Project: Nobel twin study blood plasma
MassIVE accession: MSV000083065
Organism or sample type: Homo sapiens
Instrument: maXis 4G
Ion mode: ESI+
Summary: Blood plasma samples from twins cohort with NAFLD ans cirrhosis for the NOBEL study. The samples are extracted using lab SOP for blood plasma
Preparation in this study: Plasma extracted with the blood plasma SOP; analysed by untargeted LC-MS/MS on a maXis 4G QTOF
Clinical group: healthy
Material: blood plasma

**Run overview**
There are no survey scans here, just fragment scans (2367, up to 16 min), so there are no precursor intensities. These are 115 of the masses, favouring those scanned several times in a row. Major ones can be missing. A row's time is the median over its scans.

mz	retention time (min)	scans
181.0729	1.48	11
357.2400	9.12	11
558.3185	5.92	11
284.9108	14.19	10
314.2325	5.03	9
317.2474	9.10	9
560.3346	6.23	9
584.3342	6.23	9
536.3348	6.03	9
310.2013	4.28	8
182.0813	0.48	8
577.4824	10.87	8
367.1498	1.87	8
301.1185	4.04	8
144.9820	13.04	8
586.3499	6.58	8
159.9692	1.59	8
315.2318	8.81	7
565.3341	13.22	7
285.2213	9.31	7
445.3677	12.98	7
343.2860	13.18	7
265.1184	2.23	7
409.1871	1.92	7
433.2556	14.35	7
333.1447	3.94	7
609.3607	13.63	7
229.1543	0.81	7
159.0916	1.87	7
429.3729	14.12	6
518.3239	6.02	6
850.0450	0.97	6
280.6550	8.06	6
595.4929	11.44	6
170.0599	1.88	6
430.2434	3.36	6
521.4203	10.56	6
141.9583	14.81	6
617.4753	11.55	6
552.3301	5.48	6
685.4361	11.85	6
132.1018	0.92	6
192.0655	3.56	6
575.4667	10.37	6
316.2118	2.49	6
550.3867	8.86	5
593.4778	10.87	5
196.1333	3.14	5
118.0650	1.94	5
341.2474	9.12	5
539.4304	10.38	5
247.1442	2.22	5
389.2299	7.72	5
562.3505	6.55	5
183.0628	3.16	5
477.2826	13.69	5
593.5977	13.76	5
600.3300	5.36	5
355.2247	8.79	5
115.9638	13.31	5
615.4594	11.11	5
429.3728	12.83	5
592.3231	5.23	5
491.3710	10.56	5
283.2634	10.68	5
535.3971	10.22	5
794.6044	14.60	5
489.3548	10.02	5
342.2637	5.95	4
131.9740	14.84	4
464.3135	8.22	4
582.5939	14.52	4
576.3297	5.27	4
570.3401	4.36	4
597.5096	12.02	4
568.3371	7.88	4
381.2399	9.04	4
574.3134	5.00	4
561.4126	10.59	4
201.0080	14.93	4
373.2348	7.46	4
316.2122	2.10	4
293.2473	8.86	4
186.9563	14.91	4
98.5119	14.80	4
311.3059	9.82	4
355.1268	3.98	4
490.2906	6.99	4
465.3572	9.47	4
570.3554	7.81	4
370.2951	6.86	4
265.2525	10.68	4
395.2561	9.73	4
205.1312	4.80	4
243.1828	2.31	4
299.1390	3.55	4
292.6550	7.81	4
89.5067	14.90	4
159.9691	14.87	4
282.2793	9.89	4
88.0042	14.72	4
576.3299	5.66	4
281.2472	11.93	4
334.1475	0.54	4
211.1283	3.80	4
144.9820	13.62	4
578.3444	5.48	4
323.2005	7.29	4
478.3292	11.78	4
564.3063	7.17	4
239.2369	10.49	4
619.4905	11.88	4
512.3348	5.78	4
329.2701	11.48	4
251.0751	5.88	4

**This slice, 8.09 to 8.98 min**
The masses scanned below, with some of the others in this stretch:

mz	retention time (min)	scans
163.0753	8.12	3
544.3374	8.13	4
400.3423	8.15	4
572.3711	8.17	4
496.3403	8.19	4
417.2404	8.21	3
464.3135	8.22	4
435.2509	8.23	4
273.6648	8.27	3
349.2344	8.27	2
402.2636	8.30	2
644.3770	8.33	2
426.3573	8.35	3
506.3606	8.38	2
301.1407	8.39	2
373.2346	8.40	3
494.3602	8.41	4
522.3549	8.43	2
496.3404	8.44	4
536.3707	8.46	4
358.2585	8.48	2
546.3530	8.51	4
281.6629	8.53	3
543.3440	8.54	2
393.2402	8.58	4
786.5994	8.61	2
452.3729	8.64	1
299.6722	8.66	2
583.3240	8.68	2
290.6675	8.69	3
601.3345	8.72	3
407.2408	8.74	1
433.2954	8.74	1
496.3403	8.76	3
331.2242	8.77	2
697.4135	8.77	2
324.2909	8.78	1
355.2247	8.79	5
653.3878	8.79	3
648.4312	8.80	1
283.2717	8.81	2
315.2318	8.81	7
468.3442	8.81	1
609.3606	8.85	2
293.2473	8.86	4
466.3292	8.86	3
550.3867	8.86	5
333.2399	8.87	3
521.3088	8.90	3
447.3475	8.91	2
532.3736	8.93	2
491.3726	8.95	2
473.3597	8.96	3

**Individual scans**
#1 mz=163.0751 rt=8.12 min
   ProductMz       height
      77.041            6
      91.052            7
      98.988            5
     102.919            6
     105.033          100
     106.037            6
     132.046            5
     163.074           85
C10H11O2+; most likely C10H10O2 as [M+H]+. No structure assigned. A better scan would help confirm this.
Peak assignments: 163.074: C10H11O2+ precursor; 105.033: C7H5O+ loss of C3H6O
Structure candidates for C10H10O2 [M+H]+, most likely first: Allyl benzoate, C=CCOC(=O)c1ccccc1 0.26; Benzoylacetone, CC(=O)CC(=O)c1ccccc1 0.17; 1-(7-methoxycyclohepta-1,3,4,6-tetraen-1-yl)ethanone, COC1=CC=C=CC=C1C(C)=O 0.09; other 0.48

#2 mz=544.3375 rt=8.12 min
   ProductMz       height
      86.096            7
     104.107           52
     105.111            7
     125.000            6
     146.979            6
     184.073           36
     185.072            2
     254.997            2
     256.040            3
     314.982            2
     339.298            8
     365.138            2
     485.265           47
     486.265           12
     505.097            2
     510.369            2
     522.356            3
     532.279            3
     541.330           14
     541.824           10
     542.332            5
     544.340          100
C26H52NNaO7P+; most likely C26H52NO7P as [M+Na]+. No structure assigned.

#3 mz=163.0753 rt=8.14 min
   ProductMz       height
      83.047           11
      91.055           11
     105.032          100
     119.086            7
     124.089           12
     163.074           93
C10H11O2+; most likely C10H10O2 as [M+H]+. No structure assigned.

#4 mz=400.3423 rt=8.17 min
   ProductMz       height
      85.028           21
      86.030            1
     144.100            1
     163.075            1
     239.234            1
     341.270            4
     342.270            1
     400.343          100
Composition C23H46NO4+; not identified further. Class: Fatty Acyls. A better scan would help confirm this.
Peak assignments: 400.343: C23H46NO4+ precursor; 163.075: C10H11O2+; 85.028: C4H5O2+

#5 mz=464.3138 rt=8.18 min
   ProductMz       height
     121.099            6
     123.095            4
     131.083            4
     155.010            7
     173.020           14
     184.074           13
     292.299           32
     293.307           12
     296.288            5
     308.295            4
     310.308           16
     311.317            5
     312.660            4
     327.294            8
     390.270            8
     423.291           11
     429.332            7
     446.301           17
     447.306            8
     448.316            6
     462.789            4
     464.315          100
A weak lead: LPE O-18:2, C23H46NO6P, [M+H]+.

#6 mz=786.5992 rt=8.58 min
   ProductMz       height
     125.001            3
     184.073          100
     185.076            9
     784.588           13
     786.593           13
Composition C44H85NO8P+; not identified further. Class: Glycerophospholipids. A better scan would help confirm this.
Peak assignments: 786.593: C44H85NO8P+ precursor; 184.073: C5H15NO4P+

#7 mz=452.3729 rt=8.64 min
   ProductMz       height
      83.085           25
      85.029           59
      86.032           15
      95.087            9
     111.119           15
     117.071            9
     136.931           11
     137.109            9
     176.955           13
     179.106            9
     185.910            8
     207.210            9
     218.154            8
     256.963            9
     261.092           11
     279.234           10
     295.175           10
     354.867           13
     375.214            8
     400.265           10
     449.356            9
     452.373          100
Composition C27H50NO4+; not identified further. A better scan would help confirm this.

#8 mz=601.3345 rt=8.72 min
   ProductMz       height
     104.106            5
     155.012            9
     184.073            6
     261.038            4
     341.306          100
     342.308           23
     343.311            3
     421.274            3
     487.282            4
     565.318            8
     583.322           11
Composition C27H54O12P+; not identified further.

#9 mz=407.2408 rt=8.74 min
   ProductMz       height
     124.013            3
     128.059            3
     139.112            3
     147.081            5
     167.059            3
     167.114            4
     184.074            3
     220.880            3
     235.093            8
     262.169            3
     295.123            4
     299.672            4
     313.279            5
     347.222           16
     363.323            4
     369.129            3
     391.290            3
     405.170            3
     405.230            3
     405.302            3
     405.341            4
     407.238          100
Ion formula probably C21H36NaO6+.

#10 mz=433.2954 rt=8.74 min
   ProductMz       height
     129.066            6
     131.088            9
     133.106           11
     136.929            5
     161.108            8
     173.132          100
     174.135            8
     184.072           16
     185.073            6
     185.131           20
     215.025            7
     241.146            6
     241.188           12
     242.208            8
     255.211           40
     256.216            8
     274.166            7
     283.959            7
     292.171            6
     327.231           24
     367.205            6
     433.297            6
[M+H]+ of C26H40O5; best candidate, uncertain: CC(C)c1ccc2c(c1)CCC1C(C)(C(=O)OCCOCCOCCO)CCCC21C. Class: Prenol lipids. A better scan would help confirm this.
Peak assignments: 433.297: C26H41O5+ precursor; 327.231: C22H31O2+ loss of C4H10O3; 255.211: C19H27+ loss of C7H14O5; 173.132: C13H17+
Structure candidates for C26H40O5 [M+H]+, most likely first: CC(C)c1ccc2c(c1)CCC1C(C)(C(=O)OCCOCCOCCO)CCCC21C 0.57; other 0.43

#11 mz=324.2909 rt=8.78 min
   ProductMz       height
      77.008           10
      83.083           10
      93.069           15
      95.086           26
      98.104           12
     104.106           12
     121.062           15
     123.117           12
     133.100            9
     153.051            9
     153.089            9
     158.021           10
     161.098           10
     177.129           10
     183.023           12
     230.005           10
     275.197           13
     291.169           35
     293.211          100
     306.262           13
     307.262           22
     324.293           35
Ion formula probably C20H38NO2+. A better scan would help confirm this. Much of the strong signal is not assigned to this ion.

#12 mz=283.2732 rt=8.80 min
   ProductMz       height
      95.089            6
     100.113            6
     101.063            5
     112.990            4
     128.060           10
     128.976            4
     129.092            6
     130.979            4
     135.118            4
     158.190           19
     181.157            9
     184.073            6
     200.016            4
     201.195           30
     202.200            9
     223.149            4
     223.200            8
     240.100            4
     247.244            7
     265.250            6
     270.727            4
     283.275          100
By mass alone: 158.190 C10H24N+. No confident formula. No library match.

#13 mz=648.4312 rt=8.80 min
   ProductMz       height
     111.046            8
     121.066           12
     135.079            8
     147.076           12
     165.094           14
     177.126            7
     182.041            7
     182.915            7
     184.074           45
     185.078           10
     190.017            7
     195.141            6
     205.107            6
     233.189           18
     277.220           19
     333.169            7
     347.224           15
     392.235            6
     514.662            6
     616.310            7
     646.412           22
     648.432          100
By mass alone: 147.076 C5H11N2O3+. No confident formula. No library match.

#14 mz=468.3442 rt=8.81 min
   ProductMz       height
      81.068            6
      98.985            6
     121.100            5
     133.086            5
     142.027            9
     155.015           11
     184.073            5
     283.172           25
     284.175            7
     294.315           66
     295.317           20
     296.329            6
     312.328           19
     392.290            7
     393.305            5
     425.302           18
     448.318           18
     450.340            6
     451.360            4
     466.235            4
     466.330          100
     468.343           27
Composition C23H51NO6P+; not identified further.

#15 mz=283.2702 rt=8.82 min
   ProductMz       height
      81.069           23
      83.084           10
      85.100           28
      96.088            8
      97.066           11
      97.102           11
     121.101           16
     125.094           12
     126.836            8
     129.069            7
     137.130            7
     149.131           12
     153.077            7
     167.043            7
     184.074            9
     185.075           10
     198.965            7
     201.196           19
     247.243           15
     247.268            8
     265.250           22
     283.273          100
No confident formula. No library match.

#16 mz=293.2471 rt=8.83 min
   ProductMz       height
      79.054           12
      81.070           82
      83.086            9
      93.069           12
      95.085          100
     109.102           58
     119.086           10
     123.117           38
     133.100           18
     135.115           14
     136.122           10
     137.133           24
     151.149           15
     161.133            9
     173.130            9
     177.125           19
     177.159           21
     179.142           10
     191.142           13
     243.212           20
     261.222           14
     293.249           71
By mass alone: 137.133 C10H17+, 123.117 C9H15+, 95.085 C7H11+, 81.070 C6H9+, 79.054 C6H7+. No confident formula. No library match.

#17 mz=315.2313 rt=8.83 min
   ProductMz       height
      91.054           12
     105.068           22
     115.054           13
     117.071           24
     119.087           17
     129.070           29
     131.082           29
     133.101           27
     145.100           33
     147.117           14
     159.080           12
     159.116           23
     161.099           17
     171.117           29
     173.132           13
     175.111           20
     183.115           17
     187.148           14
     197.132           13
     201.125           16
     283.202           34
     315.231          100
Composition C21H31O2+; not identified further. A better scan would help confirm this.

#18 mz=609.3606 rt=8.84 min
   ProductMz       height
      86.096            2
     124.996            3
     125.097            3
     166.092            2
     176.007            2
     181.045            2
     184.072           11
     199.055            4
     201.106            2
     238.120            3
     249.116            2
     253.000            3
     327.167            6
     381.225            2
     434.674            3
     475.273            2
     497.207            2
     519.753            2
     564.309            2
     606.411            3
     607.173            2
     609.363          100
By mass alone: 86.096 C5H12N+. No confident formula. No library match.

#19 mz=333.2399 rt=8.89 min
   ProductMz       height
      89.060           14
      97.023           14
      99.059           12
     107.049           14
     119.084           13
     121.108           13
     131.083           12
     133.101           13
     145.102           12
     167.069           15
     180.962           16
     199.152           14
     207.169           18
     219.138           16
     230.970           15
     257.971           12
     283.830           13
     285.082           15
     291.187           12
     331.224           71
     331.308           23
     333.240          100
Ion formula probably C19H34NaO3+.

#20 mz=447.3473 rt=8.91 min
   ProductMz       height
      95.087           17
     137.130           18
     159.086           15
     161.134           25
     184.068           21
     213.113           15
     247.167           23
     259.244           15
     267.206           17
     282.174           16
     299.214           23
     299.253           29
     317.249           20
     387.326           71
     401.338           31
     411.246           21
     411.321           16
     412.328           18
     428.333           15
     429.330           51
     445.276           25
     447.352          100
Losses from the precursor: C2H4O2 to 387.326. No confident formula. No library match.

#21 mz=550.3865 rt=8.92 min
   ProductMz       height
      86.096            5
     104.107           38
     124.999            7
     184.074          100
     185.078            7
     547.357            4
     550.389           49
[M+H]+ of LPC 20:1, C28H56NO7P (rule-based lipid annotation). Double-bond position and branching are not determined.
Peak assignments: 550.389: C28H57NO7P+ precursor; 184.074: C5H15NO4P+; 124.999: C2H6O4P+; 104.107: C5H14NO+; 86.096: C5H12N+

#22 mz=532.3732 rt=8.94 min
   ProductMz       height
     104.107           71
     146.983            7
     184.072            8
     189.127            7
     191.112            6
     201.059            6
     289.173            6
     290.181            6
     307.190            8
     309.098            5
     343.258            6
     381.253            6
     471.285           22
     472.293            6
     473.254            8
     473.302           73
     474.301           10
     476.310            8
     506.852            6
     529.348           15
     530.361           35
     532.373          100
Composition C26H56NNaO6P+; not identified further.

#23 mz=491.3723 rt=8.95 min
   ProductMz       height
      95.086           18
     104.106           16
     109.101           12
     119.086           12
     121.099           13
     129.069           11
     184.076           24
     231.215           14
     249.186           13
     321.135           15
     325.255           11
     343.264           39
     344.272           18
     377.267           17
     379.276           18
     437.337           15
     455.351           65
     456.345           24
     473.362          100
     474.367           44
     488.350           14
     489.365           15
Ion formula probably C30H51O5+.

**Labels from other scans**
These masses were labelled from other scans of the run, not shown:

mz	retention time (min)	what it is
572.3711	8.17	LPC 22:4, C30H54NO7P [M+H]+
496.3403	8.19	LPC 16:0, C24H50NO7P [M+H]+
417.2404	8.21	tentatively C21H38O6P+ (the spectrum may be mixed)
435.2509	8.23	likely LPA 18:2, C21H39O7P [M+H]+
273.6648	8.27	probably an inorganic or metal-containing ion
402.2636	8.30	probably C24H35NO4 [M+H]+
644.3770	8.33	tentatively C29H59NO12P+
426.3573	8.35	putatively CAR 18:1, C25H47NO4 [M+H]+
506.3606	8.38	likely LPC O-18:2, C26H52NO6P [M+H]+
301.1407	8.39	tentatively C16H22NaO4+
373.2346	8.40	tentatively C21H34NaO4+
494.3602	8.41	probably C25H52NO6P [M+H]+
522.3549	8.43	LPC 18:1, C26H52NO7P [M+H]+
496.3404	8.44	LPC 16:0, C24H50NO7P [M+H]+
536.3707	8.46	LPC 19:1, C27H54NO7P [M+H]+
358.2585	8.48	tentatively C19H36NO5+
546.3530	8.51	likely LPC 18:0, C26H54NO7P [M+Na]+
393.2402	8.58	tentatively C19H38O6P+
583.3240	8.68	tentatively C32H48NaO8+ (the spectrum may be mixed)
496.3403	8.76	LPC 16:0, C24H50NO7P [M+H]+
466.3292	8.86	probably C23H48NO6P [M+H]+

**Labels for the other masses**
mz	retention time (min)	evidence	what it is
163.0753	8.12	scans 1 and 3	probably C10H10O2 [M+H]+
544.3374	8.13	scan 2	probably C26H52NO7P [M+Na]+
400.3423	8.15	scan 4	probably C23H46NO4+
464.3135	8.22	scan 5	tentatively LPE O-18:2, C23H46NO6P [M+H]+
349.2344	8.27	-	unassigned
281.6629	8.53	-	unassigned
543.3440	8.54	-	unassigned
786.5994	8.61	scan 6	probably C44H85NO8P+
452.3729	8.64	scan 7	probably C27H50NO4+
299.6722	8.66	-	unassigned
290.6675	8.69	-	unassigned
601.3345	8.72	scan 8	probably C27H54O12P+
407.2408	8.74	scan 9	tentatively C21H36NaO6+
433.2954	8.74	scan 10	tentatively CC(C)c1ccc2c(c1)CCC1C(C)(C(=O)OCCOCCOCCO)CCCC21C, C26H40O5 [M+H]+, usually a lab contaminant
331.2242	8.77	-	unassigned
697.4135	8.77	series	likely an ethoxylated polymer, one of a series with steps of C2H4O
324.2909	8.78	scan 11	tentatively C20H38NO2+ (the spectrum may be mixed)
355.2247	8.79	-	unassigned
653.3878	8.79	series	likely an ethoxylated polymer, one of a series with steps of C2H4O
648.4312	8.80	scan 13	unassigned
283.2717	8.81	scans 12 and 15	unassigned
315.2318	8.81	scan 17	probably C21H31O2+
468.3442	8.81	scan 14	probably C23H51NO6P+
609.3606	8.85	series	likely an ethoxylated polymer, one of a series with steps of C2H4O
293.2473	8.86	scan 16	unassigned
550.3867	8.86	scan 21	LPC 20:1, C28H56NO7P [M+H]+
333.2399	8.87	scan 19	tentatively C19H34NaO3+
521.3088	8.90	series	likely an ethoxylated polymer, one of a series with steps of C2H4O
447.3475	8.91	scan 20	unassigned
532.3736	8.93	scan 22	probably C26H56NNaO6P+
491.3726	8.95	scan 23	tentatively C30H51O5+
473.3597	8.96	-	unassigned